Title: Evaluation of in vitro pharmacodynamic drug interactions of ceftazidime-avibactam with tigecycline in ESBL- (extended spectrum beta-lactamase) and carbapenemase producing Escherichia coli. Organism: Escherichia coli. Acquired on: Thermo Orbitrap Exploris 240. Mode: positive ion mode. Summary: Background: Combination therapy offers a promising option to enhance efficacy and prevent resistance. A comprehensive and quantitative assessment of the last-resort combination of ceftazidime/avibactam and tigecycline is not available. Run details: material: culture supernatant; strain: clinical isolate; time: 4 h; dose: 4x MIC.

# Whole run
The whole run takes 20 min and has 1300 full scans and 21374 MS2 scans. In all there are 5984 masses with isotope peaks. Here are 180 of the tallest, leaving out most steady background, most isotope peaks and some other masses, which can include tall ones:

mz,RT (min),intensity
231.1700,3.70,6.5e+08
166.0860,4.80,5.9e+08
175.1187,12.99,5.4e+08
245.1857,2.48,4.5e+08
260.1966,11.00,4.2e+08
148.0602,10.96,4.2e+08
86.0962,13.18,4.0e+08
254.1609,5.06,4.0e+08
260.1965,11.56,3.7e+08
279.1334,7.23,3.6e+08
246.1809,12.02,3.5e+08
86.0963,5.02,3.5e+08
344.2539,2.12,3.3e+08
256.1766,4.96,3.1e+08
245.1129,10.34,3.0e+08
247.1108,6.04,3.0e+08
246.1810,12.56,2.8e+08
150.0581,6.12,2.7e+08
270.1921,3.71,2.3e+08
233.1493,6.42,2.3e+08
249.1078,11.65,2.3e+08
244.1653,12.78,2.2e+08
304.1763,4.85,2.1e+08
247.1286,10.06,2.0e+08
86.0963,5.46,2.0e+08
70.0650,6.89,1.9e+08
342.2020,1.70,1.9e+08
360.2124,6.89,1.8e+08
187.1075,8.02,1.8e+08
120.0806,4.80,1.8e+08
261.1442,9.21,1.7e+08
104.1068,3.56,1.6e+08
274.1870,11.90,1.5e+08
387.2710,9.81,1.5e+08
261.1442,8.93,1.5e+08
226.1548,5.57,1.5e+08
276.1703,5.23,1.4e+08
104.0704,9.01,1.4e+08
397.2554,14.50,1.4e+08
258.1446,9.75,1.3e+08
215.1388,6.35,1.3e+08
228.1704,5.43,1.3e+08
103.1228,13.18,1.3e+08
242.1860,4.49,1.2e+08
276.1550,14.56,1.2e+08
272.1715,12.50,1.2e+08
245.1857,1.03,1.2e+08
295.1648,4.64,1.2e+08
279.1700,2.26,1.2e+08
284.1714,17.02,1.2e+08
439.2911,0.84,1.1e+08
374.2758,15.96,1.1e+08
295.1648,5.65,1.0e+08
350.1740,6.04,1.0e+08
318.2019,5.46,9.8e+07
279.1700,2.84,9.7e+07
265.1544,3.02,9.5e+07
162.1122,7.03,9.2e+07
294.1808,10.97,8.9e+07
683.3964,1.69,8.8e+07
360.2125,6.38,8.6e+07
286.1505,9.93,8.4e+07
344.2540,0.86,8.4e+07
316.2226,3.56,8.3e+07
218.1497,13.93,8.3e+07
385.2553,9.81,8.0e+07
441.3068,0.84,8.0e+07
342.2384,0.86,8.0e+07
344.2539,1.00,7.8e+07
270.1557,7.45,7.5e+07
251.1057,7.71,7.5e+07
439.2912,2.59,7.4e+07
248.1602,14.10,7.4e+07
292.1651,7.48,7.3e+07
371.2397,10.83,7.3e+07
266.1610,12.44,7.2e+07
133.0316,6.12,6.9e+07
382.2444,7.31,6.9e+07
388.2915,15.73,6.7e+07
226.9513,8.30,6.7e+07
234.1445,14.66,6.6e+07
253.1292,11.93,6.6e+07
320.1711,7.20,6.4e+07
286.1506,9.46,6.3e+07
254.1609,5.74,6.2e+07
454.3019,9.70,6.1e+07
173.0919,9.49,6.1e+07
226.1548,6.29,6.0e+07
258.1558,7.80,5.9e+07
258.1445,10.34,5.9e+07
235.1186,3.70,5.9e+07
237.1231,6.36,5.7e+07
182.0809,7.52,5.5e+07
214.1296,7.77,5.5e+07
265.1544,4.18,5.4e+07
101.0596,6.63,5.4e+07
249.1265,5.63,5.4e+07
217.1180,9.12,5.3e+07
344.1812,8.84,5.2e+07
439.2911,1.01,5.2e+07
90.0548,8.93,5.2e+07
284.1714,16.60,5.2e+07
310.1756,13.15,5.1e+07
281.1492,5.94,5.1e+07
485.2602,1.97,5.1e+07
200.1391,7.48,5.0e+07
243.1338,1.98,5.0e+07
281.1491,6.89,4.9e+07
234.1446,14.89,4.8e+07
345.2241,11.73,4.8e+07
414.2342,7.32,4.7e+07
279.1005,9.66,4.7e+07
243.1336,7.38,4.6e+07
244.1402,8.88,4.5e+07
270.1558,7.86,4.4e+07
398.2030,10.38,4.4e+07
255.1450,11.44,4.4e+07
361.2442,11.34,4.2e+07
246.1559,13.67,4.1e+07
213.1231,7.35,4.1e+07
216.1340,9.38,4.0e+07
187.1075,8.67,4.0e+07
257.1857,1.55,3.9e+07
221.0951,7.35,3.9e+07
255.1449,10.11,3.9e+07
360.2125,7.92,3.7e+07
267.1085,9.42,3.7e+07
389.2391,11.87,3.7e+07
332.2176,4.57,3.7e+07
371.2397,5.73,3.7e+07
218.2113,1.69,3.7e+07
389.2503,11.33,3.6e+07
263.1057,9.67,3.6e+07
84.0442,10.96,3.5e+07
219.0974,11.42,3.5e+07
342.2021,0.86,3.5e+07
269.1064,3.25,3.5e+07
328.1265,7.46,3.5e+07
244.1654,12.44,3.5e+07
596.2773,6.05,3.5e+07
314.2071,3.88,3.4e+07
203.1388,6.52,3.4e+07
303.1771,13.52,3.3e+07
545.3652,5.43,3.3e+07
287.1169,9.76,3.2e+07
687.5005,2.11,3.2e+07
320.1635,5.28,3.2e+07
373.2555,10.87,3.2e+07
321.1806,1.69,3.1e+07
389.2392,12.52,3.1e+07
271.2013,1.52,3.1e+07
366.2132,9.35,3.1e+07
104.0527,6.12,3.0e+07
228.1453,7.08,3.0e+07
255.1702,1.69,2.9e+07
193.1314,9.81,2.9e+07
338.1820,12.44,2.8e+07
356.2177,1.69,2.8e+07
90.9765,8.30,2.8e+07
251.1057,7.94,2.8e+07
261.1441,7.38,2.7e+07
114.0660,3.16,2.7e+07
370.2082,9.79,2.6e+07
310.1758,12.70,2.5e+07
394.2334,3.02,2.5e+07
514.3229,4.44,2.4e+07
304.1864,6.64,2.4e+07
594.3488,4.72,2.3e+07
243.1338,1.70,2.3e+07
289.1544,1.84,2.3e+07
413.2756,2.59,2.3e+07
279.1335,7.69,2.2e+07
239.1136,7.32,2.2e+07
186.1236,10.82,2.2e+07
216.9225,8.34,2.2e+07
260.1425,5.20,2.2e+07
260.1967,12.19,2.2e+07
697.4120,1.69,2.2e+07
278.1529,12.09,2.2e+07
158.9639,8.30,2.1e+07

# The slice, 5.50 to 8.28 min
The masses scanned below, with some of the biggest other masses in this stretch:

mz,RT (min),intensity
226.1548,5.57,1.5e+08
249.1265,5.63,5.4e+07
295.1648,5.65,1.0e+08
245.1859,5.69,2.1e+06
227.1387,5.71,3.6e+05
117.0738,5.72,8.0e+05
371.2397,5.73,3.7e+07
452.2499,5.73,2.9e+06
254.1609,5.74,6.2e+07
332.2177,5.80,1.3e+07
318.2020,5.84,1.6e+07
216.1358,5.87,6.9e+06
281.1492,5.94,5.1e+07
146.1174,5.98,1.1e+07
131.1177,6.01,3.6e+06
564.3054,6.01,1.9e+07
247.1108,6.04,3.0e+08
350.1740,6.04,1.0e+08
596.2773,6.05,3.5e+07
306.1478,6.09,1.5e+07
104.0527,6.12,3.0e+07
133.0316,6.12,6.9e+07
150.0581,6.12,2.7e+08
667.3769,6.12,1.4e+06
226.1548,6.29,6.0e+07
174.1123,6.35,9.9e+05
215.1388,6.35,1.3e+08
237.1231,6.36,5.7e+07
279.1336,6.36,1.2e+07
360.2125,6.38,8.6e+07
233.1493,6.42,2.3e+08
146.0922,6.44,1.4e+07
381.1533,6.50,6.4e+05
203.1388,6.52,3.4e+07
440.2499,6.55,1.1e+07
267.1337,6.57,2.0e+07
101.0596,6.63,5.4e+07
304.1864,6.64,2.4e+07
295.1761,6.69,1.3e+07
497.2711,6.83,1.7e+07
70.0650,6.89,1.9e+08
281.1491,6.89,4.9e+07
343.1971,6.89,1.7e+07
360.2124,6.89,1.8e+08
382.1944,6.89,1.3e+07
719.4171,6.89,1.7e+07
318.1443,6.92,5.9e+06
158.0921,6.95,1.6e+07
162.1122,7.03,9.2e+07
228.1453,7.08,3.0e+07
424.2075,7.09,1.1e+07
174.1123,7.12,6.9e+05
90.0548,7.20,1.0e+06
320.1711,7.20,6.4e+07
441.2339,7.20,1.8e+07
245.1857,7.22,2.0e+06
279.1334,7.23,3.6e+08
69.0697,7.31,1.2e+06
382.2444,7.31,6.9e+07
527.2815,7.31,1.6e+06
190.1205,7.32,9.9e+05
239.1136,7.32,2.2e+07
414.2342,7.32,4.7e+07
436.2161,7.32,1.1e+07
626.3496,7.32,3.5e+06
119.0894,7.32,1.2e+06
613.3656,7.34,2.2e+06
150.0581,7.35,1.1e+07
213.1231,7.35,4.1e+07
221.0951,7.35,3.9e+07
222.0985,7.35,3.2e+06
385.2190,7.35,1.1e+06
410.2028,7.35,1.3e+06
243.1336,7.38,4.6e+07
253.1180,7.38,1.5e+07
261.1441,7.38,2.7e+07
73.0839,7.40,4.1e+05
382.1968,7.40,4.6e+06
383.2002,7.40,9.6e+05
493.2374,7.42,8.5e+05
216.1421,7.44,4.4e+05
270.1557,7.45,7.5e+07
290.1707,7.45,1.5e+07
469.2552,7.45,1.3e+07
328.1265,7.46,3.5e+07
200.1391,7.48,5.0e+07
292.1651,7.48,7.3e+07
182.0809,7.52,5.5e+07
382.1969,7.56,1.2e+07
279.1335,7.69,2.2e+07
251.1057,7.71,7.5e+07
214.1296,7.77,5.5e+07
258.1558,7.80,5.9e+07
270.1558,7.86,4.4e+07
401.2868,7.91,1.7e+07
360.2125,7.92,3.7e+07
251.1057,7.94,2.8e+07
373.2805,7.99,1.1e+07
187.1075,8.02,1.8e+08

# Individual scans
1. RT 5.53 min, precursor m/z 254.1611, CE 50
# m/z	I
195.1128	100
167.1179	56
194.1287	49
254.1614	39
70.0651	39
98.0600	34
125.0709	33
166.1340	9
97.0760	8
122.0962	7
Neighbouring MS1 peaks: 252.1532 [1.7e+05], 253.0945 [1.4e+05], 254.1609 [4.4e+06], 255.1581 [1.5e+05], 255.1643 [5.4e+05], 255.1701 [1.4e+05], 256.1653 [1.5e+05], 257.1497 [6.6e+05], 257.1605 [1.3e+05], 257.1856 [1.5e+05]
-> Composition C11H20N5O2+; not identified further. Likely class: Carboxylic acids and derivatives.
Peak formulas, by exact mass: 70.0651 C4H8N+ | 97.0760 C5H9N2+ | 98.0600 C5H8NO+ | 122.0962 C8H12N+ | 125.0709 C6H9N2O+ | 166.1340 C9H16N3+ | 167.1179 C9H15N2O+ | 194.1287 C10H16N3O+ | 195.1128 C10H15N2O2+ | 254.1614 precursor

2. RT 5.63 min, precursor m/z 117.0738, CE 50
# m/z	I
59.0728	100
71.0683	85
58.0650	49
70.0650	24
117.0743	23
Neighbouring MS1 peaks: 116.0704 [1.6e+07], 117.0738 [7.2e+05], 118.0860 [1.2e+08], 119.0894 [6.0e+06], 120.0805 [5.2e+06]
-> Likely Proline, O=C(O)C1CCCN1 (C5H9NO2, [M+H]+). Likely class: Carboxylic acids and derivatives. The selected precursor is its M+1 isotope peak.

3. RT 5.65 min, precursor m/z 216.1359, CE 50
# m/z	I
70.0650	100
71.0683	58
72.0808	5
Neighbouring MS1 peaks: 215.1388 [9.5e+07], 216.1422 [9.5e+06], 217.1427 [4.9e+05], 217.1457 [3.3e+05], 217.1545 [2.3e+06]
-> By mass alone: 72.0808 C4H10N+, 70.0650 C4H8N+. Often a marker: 70.0650 (proline immonium); isomers are possible. The spectrum may be mixed.

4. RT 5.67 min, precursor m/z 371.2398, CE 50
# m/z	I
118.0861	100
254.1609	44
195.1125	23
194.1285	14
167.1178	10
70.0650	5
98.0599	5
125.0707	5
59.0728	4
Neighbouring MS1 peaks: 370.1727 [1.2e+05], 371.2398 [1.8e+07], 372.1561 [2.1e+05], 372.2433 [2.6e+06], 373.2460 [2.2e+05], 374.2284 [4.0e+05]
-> Ranked ion formulas (unconfirmed): C16H31N6O4+, score 0.59. Top candidate: [M+H]+ of C16H30N6O4. Under C16H31N6O4+: peaks explained: 254.1609 C11H20N5O2+, 195.1125 C10H15N2O2+, 194.1285 C10H16N3O+, 167.1178 C9H15N2O+, 125.0707 C6H9N2O+, 118.0861 C5H12NO2+, 98.0599 C5H8NO+, 70.0650 C4H8N+.

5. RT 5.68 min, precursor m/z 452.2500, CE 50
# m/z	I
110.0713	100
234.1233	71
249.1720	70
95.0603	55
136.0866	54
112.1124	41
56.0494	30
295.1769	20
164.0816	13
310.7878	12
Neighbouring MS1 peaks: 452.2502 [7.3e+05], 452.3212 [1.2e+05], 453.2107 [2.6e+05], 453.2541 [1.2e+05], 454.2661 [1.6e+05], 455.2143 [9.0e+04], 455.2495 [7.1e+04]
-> Ion formula probably C21H34N5O6+. A better scan would help confirm this.
Peak formulas, by exact mass: 56.0494 C3H6N+ | 95.0603 C5H7N2+ | 110.0713 C5H8N3+ | 112.1124 C7H14N+ | 136.0866 C7H10N3+ | 164.0816 C8H10N3O+ | 234.1233 C12H16N3O2+ | 249.1720 C15H23NO2+• | 295.1769 C14H23N4O3+

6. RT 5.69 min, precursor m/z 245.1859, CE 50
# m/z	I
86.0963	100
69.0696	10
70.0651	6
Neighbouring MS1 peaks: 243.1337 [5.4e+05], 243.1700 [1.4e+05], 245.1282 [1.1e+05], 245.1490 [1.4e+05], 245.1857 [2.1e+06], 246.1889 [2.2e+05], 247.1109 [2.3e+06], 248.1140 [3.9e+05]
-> [M+H]+ of C12H24N2O3; a weak lead is H-Leu-Ile-OH, CCC(C)C(NC(=O)C(N)CC(C)C)C(=O)O or something close to it.
Peak formulas, by exact mass: 69.0696 C5H9+ | 70.0651 C4H8N+ | 86.0963 C5H12N+

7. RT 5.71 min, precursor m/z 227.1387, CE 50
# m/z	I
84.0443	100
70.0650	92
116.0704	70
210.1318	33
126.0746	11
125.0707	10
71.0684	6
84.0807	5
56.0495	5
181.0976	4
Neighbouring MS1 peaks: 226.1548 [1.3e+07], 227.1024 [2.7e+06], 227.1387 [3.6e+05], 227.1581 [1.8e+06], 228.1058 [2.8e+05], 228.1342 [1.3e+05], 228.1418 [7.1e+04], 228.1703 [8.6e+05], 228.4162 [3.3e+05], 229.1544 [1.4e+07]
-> Likely formula C11H18N2O3 ([M+H]+, ion C11H19N2O3+). Likely class: Carboxylic acids and derivatives. The spectrum may be mixed.
Peak formulas, by exact mass: 56.0495 C3H6N+ | 70.0650 C4H8N+ | 84.0443 C4H6NO+ | 84.0807 C5H10N+ | 116.0704 C5H10NO2+ | 125.0707 C6H9N2O+ | 181.0976 C9H13N2O2+

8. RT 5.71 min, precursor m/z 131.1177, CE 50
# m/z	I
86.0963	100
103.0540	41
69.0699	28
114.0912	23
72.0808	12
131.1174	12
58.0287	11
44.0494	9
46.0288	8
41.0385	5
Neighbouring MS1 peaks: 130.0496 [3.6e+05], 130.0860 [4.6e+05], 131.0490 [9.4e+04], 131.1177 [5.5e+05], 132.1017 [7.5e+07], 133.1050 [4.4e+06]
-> Losses from the precursor: NH3 to 114.0912, CH3NO to 86.0963. By mass alone: 114.0912 C6H12NO+, 86.0963 C5H12N+, 72.0808 C4H10N+, 69.0699 C5H9+, 58.0287 C2H4NO+, 44.0494 C2H6N+, 41.0385 C3H5+. Often a marker: 86.0963 (leucine or isoleucine immonium); isomers are possible.

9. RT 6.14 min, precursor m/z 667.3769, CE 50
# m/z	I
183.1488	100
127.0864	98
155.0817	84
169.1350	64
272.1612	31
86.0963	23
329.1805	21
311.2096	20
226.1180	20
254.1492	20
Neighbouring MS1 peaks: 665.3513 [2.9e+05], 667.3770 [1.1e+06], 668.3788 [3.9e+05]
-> Composition C30H51N8O9+; not identified further. Likely class: Polypeptides.
Peak formulas, by exact mass: 86.0963 C5H12N+ | 127.0864 C6H11N2O+ | 155.0817 C7H11N2O2+ | 183.1488 C10H19N2O+ | 226.1180 C10H16N3O3+ | 254.1492 C12H20N3O3+ | 329.1805 C13H29O9+

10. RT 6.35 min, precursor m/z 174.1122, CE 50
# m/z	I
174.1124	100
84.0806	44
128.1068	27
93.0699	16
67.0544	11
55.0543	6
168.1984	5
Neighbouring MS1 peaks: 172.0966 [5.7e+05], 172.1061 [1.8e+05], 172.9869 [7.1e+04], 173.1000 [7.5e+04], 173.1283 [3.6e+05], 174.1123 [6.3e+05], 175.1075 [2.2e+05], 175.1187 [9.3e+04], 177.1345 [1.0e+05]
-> Likely formula C8H15NO3 ([M+H]+, ion C8H16NO3+).
Possible structures for C8H15NO3 [M+H]+ (probability): 2-amino-8-oxooctanoic acid, NC(CCCCCC=O)C(=O)O, p=7% | O=C(O)C(O)CC1CCCCN1 (in silico), p=5% | not listed, p=88%
Peak formulas, by exact mass: 55.0543 C4H7+ | 67.0544 C5H7+ | 84.0806 C5H10N+ | 93.0699 C7H9+ | 128.1068 C7H14NO+ | 174.1124 precursor

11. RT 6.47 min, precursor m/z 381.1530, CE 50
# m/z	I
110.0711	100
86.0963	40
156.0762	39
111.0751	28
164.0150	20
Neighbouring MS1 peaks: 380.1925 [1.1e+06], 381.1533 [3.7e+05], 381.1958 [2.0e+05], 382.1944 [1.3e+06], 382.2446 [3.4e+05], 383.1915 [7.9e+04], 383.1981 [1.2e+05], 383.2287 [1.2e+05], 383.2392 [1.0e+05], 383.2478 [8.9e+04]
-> Likely formula C15H26N4O5 ([M+K]+, ion C15H26KN4O5+). Likely class: Polypeptides. Another ion of the same compound would help confirm this.
Peak formulas, by exact mass: 86.0963 C5H12N+ | 110.0711 C5H8N3+ | 156.0762 C6H10N3O2+

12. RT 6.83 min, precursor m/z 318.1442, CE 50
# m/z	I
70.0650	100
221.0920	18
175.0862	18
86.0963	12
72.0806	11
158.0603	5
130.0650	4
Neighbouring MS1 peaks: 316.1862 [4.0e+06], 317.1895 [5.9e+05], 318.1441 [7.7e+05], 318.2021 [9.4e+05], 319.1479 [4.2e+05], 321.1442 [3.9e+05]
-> By mass alone: 86.0963 C5H12N+, 72.0806 C4H10N+, 70.0650 C4H8N+. Often a marker: 70.0650 (proline immonium); isomers are possible. The spectrum may be mixed.

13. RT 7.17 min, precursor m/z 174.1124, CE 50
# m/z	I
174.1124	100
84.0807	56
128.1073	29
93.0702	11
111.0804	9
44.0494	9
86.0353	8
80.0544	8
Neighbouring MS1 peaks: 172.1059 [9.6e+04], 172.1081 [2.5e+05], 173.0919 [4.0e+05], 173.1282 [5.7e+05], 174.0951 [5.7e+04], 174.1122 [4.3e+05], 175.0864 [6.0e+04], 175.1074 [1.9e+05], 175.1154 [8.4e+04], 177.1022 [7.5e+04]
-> Likely formula C8H15NO3 ([M+H]+, ion C8H16NO3+).
Possible structures for C8H15NO3 [M+H]+ (probability): 2-amino-8-oxooctanoic acid, NC(CCCCCC=O)C(=O)O, p=7% | O=C(O)C(O)CC1CCCCN1 (in silico), p=5% | not listed, p=88%
Peak formulas, by exact mass: 44.0494 C2H6N+ | 84.0807 C5H10N+ | 93.0702 C7H9+ | 111.0804 C7H11O+ | 128.1073 C7H14NO+ | 174.1124 precursor

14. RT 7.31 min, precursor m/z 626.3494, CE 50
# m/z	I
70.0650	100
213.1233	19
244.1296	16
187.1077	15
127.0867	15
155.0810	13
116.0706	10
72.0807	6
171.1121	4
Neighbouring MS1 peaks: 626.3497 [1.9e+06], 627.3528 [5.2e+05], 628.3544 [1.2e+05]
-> By mass alone: 155.0810 C7H11N2O2+, 127.0867 C6H11N2O+, 116.0706 C5H10NO2+, 72.0807 C4H10N+, 70.0650 C4H8N+. Often a marker: 70.0650 (proline immonium); isomers are possible.

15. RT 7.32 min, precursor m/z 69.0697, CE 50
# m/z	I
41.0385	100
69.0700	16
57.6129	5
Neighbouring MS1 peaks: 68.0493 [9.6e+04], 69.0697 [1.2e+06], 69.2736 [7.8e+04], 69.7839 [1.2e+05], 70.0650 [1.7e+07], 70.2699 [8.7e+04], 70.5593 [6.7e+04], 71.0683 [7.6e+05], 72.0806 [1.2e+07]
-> Composition C5H9+; not identified further. A better scan would help confirm this.
Peak formulas, by exact mass: 41.0385 C3H5+ | 69.0700 precursor

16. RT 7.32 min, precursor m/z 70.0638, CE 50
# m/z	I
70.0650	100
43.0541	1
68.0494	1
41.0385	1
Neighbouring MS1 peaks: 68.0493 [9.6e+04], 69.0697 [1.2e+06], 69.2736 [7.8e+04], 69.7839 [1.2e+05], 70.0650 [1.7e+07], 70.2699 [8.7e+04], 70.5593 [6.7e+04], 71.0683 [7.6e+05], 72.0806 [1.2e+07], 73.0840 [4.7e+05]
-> Ion formula probably C4H8N+.
Peak formulas, by exact mass: 41.0385 C3H5+ | 43.0541 C3H7+ | 70.0650 precursor

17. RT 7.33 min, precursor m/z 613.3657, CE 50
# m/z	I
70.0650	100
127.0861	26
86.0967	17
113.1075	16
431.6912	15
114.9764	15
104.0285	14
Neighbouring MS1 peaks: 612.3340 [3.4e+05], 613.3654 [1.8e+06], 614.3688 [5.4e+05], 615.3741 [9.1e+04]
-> By mass alone: 127.0861 C6H11N2O+, 113.1075 C6H13N2+, 86.0967 C5H12N+, 70.0650 C4H8N+. Often a marker: 86.0967 (leucine or isoleucine immonium), 70.0650 (proline immonium); isomers are possible.

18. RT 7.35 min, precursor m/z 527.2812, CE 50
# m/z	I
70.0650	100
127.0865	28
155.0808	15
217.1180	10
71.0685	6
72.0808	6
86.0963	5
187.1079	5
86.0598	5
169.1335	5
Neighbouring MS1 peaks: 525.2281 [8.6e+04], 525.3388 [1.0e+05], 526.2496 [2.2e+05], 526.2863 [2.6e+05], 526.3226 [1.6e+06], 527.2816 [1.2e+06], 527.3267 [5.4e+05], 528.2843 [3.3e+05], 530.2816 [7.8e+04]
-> Ion formula probably C23H39N6O8+. Likely class: Polypeptides.
Peak formulas, by exact mass: 70.0650 C4H8N+ | 72.0808 C4H10N+ | 86.0598 C4H8NO+ | 86.0963 C5H12N+ | 127.0865 C6H11N2O+ | 155.0808 C7H11N2O2+ | 169.1335 C9H17N2O+ | 187.1079 C8H15N2O3+ | 217.1180 C9H17N2O4+

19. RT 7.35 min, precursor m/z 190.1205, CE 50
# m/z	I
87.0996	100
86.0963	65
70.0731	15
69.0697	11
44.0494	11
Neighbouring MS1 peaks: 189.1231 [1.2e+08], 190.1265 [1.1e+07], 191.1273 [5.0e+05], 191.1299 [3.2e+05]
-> By mass alone: 86.0963 C5H12N+, 69.0697 C5H9+, 44.0494 C2H6N+. Often a marker: 86.0963 (leucine or isoleucine immonium); isomers are possible. The spectrum may be mixed.

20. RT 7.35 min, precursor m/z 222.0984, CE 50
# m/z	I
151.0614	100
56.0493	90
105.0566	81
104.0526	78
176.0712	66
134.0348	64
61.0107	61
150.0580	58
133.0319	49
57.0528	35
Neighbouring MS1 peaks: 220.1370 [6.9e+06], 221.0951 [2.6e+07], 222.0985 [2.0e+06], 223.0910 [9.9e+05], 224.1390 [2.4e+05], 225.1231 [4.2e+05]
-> Composition C8H17N2O3S+; not identified further. Likely class: Carboxylic acids and derivatives. The selected precursor is its M+1 isotope peak.

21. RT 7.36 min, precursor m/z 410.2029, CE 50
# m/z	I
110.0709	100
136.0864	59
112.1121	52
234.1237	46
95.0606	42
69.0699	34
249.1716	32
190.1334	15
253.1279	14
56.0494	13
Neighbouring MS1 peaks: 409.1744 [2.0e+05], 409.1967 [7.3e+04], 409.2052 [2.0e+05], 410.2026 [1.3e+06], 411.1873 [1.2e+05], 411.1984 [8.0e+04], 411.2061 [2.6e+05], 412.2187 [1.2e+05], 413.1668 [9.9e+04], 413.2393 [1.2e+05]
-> Ranked ion formulas (unconfirmed): C18H28N5O6+, score 0.68. Top candidate: [M+H]+ of C18H27N5O6. Under C18H28N5O6+: fragments: 249.1716 C13H21N4O+, 234.1237 C12H16N3O2+, 190.1334 C11H16N3+, 136.0864 C7H10N3+, 112.1121 C7H14N+, 110.0709 C5H8N3+, 95.0606 C5H7N2+, 69.0699 C5H9+, 56.0494 C3H6N+.

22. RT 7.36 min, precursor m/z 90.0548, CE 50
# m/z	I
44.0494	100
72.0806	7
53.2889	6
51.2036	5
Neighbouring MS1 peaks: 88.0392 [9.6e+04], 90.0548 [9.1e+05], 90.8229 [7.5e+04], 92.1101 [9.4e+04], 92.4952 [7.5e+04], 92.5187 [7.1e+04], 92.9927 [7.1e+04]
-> Tentatively Alanine, CC(N)C(=O)O (C3H7NO2, [M+H]+). Likely class: Carboxylic acids and derivatives.
Possible structures for C3H7NO2 [M+H]+ (probability): Alanine, CC(N)C(=O)O, p=51% | Sarcosine, CNCC(=O)O, p=13% | not listed, p=36%
Peak formulas, by exact mass: 44.0494 C2H6N+

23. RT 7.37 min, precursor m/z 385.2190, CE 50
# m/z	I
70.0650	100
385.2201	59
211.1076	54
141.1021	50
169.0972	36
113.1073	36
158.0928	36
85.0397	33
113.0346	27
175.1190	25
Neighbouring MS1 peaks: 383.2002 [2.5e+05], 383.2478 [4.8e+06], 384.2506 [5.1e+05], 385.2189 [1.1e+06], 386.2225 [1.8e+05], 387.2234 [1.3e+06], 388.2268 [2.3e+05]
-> Ion formula probably C16H29N6O5+.
Peak formulas, by exact mass: 70.0650 C4H8N+ | 85.0397 C3H5N2O+ | 113.0346 C4H5N2O2+ | 113.1073 C6H13N2+ | 141.1021 C7H13N2O+ | 158.0928 C6H12N3O2+ | 169.0972 C8H13N2O2+ | 175.1190 C6H15N4O2+ | 211.1076 C10H15N2O3+ | 385.2201 precursor

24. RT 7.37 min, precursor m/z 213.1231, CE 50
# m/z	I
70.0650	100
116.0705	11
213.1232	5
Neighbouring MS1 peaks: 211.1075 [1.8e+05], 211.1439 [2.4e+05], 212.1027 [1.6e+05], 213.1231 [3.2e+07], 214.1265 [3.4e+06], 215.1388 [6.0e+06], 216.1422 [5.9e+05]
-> [M+H]+ of C10H16N2O3; a weak lead is Pro-Pro, O=C(O)C1CCCN1C(=O)C1CCCN1 or something close to it. Likely class: Carboxylic acids and derivatives.
Peak formulas, by exact mass: 70.0650 C4H8N+ | 116.0705 C5H10NO2+ | 213.1232 precursor

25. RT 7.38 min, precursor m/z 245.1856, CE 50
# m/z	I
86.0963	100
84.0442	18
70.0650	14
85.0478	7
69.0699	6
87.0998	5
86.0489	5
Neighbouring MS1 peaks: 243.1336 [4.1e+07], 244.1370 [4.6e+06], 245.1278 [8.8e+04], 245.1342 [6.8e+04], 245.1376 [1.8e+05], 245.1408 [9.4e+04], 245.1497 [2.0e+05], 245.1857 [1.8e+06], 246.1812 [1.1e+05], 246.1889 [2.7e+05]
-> Likely Leucylleucine, CC(C)CC(N)C(=O)NC(CC(C)C)C(=O)O or a close isomer (C12H24N2O3, [M+H]+). Likely class: Carboxylic acids and derivatives.
Possible structures for C12H24N2O3 [M+H]+ (probability): Leucylleucine, CC(C)CC(N)C(=O)NC(CC(C)C)C(=O)O, p=22% | H-Leu-Ile-OH, CCC(C)C(NC(=O)C(N)CC(C)C)C(=O)O, p=11% | H-Ile-Leu-OH, CCC(C)C(N)C(=O)NC(CC(C)C)C(=O)O, p=6% | Isoleucylisoleucine, CCC(C)C(N)C(=O)NC(C(=O)O)C(C)CC, p=3% | not listed, p=58%
Peak formulas, by exact mass: 69.0699 C5H9+ | 70.0650 C4H8N+ | 84.0442 C4H6NO+ | 86.0963 C5H12N+

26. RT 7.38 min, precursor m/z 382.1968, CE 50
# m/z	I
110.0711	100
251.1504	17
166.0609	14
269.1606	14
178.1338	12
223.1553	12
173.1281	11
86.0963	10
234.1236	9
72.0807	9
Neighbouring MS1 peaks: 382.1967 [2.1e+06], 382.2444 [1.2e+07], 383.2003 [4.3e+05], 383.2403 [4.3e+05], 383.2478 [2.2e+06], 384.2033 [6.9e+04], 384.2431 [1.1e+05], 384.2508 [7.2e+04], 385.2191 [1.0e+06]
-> [M+H]+ of C18H27N3O6; a weak lead is Thr-Val-Tyr, CC(C)C(NC(=O)C(N)C(C)O)C(=O)NC(Cc1ccc(O)cc1)C(=O)O or something close to it. The spectrum may be mixed.
Possible structures for C18H27N3O6 [M+H]+ (probability): Thr-Val-Tyr, CC(C)C(NC(=O)C(N)C(C)O)C(=O)NC(Cc1ccc(O)cc1)C(=O)O, p=36% | not listed, p=64%
Peak formulas, by exact mass: 72.0807 C4H10N+ | 86.0963 C5H12N+ | 110.0711 C5H8N3+ | 166.0609 C7H8N3O2+ | 173.1281 C8H17N2O2+ | 178.1338 C10H16N3+ | 234.1236 C12H16N3O2+ | 251.1504 C14H21NO3+•

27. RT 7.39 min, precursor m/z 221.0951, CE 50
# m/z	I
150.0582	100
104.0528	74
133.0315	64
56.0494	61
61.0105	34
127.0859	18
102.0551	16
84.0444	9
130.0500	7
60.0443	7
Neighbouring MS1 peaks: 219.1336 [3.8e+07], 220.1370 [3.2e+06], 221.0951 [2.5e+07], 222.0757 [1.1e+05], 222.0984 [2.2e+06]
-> Likely Alanyl-methionine, CSCCC(NC(=O)C(C)N)C(=O)O or a close isomer (C8H16N2O3S, [M+H]+). Likely class: Carboxylic acids and derivatives.
Peak formulas, by exact mass: 56.0494 C3H6N+ | 60.0443 C2H6NO+ | 61.0105 C2H5S+ | 84.0444 C4H6NO+ | 102.0551 C4H8NO2+ | 104.0528 C4H10NS+ | 127.0859 C6H11N2O+ | 130.0500 C5H8NO3+ | 133.0315 C5H9O2S+ | 150.0582 C5H12NO2S+

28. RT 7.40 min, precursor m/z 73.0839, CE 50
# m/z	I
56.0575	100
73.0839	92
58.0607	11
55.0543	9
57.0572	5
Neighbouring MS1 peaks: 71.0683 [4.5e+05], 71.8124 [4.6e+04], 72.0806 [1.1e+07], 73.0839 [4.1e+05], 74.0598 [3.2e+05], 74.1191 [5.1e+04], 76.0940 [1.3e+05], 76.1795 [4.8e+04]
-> Composition C4H10N+; not identified further. The selected precursor is its M+1 isotope peak.

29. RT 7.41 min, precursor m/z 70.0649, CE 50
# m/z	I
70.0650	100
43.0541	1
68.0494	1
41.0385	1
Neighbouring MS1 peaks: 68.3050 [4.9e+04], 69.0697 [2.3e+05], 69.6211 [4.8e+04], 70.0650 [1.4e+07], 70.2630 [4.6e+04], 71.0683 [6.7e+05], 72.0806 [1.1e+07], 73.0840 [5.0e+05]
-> Composition C4H8N+; not identified further. May be an in-source fragment.
Peak formulas, by exact mass: 41.0385 C3H5+ | 43.0541 C3H7+ | 70.0650 precursor

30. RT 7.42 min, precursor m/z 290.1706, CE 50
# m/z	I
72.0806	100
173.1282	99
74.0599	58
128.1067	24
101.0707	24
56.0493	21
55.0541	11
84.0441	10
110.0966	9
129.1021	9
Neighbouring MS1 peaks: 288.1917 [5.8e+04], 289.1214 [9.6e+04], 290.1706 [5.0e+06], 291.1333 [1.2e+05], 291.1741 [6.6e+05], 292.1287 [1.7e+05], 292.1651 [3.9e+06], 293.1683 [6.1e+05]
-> [M+H]+ of C12H23N3O5; a weak lead is Thr-Val-Ala, CC(NC(=O)C(NC(=O)C(N)C(C)O)C(C)C)C(=O)O or something close to it.
Peak formulas, by exact mass: 55.0541 C4H7+ | 56.0493 C3H6N+ | 72.0806 C4H10N+ | 74.0599 C3H8NO+ | 84.0441 C4H6NO+ | 101.0707 C4H9N2O+ | 110.0966 C7H12N+ | 128.1067 C7H14NO+ | 129.1021 C6H13N2O+ | 173.1282 C8H17N2O2+

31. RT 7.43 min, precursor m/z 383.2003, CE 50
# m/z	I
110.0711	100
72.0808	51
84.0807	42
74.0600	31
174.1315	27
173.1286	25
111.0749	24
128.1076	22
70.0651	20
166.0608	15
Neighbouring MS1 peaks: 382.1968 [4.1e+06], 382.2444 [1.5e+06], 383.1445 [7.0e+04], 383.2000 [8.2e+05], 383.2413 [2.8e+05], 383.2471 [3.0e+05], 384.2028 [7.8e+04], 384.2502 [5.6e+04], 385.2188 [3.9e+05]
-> Likely formula C18H27N3O6 ([M+H]+, ion C18H28N3O6+). The selected precursor is its M+1 isotope peak.

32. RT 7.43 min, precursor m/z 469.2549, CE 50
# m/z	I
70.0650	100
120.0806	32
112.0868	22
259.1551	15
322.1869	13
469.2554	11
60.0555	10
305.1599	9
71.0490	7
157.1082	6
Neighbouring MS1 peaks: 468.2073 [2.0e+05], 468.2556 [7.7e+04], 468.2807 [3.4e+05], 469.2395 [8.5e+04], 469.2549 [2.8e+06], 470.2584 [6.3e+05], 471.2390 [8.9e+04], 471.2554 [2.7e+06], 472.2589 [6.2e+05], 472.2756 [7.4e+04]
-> Likely Arg-Phe-Phe, NC(N)=NCCCC(N)C(=O)NC(Cc1ccccc1)C(=O)NC(Cc1ccccc1)C(=O)O or a close isomer (C24H32N6O4, [M+H]+). Likely class: Polypeptides.
Peak formulas, by exact mass: 70.0650 C4H8N+ | 71.0490 C4H7O+ | 112.0868 C5H10N3+ | 120.0806 C8H10N+ | 157.1082 C6H13N4O+ | 259.1551 C14H19N4O+ | 305.1599 C15H21N4O3+ | 322.1869 C15H24N5O3+ | 469.2554 precursor

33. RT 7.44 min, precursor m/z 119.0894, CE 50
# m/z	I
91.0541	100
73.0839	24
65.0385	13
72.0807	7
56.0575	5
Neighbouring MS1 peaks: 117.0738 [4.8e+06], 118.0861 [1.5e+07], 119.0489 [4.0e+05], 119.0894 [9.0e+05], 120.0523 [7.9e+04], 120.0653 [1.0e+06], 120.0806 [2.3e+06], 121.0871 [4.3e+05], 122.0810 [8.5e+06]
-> Losses from the precursor: CH2O2 to 73.0839.

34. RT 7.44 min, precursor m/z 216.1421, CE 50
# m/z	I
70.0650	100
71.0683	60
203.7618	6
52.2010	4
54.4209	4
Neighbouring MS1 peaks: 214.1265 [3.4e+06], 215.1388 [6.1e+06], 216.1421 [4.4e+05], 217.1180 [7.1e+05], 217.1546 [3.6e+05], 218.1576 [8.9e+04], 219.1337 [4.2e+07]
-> Likely H-Pro-Val-OH, CC(C)C(NC(=O)C1CCCN1)C(=O)O or a close isomer (C10H18N2O3, [M+H]+). Likely class: Carboxylic acids and derivatives. The selected precursor is its M+1 isotope peak.

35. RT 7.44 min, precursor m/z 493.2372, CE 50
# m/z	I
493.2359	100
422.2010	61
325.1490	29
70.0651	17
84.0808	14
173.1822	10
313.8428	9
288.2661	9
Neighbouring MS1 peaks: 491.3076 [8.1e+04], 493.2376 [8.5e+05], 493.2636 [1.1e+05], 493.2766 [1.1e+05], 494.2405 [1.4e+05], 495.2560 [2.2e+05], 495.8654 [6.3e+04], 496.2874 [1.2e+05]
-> Ion formula probably C20H34N6NaO7+.
Peak formulas, by exact mass: 70.0651 C4H8N+ | 84.0808 C5H10N+ | 422.2010 C17H29N5NaO6+ | 493.2359 precursor

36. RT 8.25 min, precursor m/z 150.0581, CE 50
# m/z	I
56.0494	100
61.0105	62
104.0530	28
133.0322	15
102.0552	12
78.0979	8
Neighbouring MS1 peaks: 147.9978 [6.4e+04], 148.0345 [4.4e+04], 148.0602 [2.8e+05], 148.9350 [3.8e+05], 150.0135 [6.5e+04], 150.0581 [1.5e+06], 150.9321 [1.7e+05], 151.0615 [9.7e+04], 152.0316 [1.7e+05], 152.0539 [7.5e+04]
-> [M+H]+ of Methionine (C5H11NO2S); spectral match. CSCCC(N)C(=O)O.
Peak formulas, by exact mass: 56.0494 C3H6N+ | 61.0105 C2H5S+ | 102.0552 C4H8NO2+ | 104.0530 C4H10NS+ | 133.0322 C5H9O2S+

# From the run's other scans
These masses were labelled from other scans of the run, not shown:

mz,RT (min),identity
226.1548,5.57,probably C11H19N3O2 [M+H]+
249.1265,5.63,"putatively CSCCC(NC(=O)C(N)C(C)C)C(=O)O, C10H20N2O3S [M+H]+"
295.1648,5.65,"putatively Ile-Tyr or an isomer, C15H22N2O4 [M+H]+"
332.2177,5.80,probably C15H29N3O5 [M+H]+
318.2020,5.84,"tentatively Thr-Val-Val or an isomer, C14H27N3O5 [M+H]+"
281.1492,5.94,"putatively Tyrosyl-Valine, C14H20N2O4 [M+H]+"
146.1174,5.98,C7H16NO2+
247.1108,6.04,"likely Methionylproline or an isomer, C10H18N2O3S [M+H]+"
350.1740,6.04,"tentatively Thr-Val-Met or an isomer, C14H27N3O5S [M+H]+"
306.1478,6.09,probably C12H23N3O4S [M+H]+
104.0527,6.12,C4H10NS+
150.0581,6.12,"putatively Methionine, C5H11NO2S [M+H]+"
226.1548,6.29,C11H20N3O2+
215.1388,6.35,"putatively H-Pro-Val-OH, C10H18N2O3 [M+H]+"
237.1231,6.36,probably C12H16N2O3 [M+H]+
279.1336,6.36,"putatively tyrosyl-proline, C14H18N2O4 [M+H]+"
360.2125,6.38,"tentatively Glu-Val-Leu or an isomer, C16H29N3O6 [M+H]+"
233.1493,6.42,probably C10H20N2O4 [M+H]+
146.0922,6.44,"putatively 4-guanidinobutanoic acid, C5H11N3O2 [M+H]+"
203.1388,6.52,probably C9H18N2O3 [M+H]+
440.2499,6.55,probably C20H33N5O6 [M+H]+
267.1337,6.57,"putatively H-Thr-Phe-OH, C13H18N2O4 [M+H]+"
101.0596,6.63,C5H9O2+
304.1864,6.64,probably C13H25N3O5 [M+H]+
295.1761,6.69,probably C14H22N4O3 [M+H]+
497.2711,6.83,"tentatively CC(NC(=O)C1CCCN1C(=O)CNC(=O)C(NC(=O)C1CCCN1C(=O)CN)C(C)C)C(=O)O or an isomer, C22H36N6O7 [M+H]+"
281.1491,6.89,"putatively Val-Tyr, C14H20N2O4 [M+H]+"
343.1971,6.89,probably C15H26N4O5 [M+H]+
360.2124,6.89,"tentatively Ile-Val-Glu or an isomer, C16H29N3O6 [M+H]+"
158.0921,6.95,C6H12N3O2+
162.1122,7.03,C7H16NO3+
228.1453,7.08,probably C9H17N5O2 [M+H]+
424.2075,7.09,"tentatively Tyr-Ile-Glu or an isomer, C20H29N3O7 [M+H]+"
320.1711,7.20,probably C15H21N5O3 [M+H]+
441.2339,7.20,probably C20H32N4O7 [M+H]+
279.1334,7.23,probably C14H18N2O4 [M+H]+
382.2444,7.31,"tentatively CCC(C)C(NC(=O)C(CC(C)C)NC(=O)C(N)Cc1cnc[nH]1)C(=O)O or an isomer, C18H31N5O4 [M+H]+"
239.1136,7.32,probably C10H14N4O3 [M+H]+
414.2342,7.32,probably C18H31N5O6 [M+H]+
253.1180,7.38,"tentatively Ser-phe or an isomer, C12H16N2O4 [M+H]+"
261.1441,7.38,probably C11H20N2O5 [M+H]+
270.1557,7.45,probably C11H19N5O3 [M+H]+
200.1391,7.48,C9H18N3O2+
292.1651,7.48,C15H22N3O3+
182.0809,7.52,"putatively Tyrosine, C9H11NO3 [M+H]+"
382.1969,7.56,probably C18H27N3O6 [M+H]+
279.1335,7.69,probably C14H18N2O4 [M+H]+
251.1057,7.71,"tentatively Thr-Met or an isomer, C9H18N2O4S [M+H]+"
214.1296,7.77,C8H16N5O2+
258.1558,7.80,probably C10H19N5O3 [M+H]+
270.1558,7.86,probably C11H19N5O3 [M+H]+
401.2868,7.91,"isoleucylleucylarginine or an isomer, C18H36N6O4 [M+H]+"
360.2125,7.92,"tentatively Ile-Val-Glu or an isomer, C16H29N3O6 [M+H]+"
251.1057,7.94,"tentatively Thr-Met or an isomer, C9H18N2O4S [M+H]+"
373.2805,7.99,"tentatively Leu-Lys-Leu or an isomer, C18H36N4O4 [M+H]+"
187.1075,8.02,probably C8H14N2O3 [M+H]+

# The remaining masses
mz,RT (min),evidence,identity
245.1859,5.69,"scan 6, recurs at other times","tentatively H-Leu-Ile-OH or an isomer, C12H24N2O3 [M+H]+ (perhaps background, or a peak's tail)"
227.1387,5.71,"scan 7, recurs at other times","probably C11H18N2O3 [M+H]+ (the spectrum may be mixed) (perhaps background, or a peak's tail)"
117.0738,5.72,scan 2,perhaps an isotope peak of C5H10NO2+
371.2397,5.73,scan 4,unassigned
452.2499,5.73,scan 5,tentatively C21H34N5O6+
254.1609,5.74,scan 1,C11H20N5O2+
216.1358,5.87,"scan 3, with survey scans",probably an isotope peak of 215.1387
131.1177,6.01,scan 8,unassigned
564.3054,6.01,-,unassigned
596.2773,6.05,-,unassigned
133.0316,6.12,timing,probably [M+H-NH3]+ of the molecule that gives 150.0581 (putatively Methionine)
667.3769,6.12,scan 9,C30H51N8O9+
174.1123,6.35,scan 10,probably C8H15NO3 [M+H]+
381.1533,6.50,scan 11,probably C15H26N4O5 [M+K]+
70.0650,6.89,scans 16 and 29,tentatively C4H8N+
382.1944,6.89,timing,probably [M+Na]+ of the molecule that gives 360.2124 (tentatively Ile-Val-Glu or an isomer)
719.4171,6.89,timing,probably [2M+H]+ of the molecule that gives 360.2124 (tentatively Ile-Val-Glu or an isomer)
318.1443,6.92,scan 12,unassigned
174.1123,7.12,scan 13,probably C8H15NO3 [M+H]+
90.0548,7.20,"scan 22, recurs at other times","tentatively Alanine, C3H7NO2 [M+H]+ (perhaps background, or a peak's tail)"
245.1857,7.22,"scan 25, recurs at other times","likely Leucylleucine or an isomer, C12H24N2O3 [M+H]+ (perhaps background, or a peak's tail)"
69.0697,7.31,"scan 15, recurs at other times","probably C5H9+ (perhaps background, or a peak's tail)"
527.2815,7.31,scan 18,tentatively C23H39N6O8+
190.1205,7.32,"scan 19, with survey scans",probably an isotope peak of 189.1231
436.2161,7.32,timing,probably [M+Na]+ of the molecule that gives 414.2342 (C18H31N5O6)
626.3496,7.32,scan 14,unassigned
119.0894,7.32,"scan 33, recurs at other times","unassigned (perhaps background, or a peak's tail)"
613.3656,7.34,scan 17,unassigned
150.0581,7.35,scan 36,"putatively Methionine, C5H11NO2S [M+H]+"
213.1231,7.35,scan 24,"tentatively Pro-Pro or an isomer, C10H16N2O3 [M+H]+"
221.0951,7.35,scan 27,"likely Alanyl-methionine or an isomer, C8H16N2O3S [M+H]+"
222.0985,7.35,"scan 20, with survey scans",probably an isotope peak of 221.0951
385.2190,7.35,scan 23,tentatively C16H29N6O5+
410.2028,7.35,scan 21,unassigned
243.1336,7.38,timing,probably [M+H-H2O]+ of the molecule that gives 261.1441 (C11H20N2O5)
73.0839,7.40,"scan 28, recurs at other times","perhaps an isotope peak of C4H10N+ (perhaps background, or a peak's tail)"
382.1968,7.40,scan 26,"tentatively Thr-Val-Tyr or an isomer, C18H27N3O6 [M+H]+ (the spectrum may be mixed)"
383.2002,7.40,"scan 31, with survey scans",probably an isotope peak of 382.1968
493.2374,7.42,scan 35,tentatively C20H34N6NaO7+
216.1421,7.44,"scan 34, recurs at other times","perhaps an isotope peak of C10H19N2O3+ (perhaps background, or a peak's tail)"
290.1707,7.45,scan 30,"tentatively Thr-Val-Ala or an isomer, C12H23N3O5 [M+H]+"
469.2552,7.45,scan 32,"likely Arg-Phe-Phe or an isomer, C24H32N6O4 [M+H]+"
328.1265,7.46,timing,probably [M+K]+ of the molecule that gives 290.1707 (tentatively Thr-Val-Ala or an isomer)

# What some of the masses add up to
- At 6.12 min, 2 masses probably come from one molecule, putatively Methionine (C5H11NO2S): 150.0581 [M+H]+ and 133.0316 [M+H-NH3]+.
- At 6.89 min, 3 masses probably come from one molecule, tentatively Ile-Val-Glu or an isomer (C16H29N3O6): 360.2124 [M+H]+, 382.1944 [M+Na]+ and 719.4171 [2M+H]+.
- At 7.32 min, 2 masses probably come from one molecule, C18H31N5O6: 414.2342 [M+H]+ and 436.2161 [M+Na]+.
- At 7.38 min, 2 masses probably come from one molecule, C11H20N2O5: 261.1441 [M+H]+ and 243.1336 [M+H-H2O]+.
- At 7.45 min, 2 masses probably come from one molecule, tentatively Thr-Val-Ala or an isomer (C12H23N3O5): 290.1707 [M+H]+ and 328.1265 [M+K]+.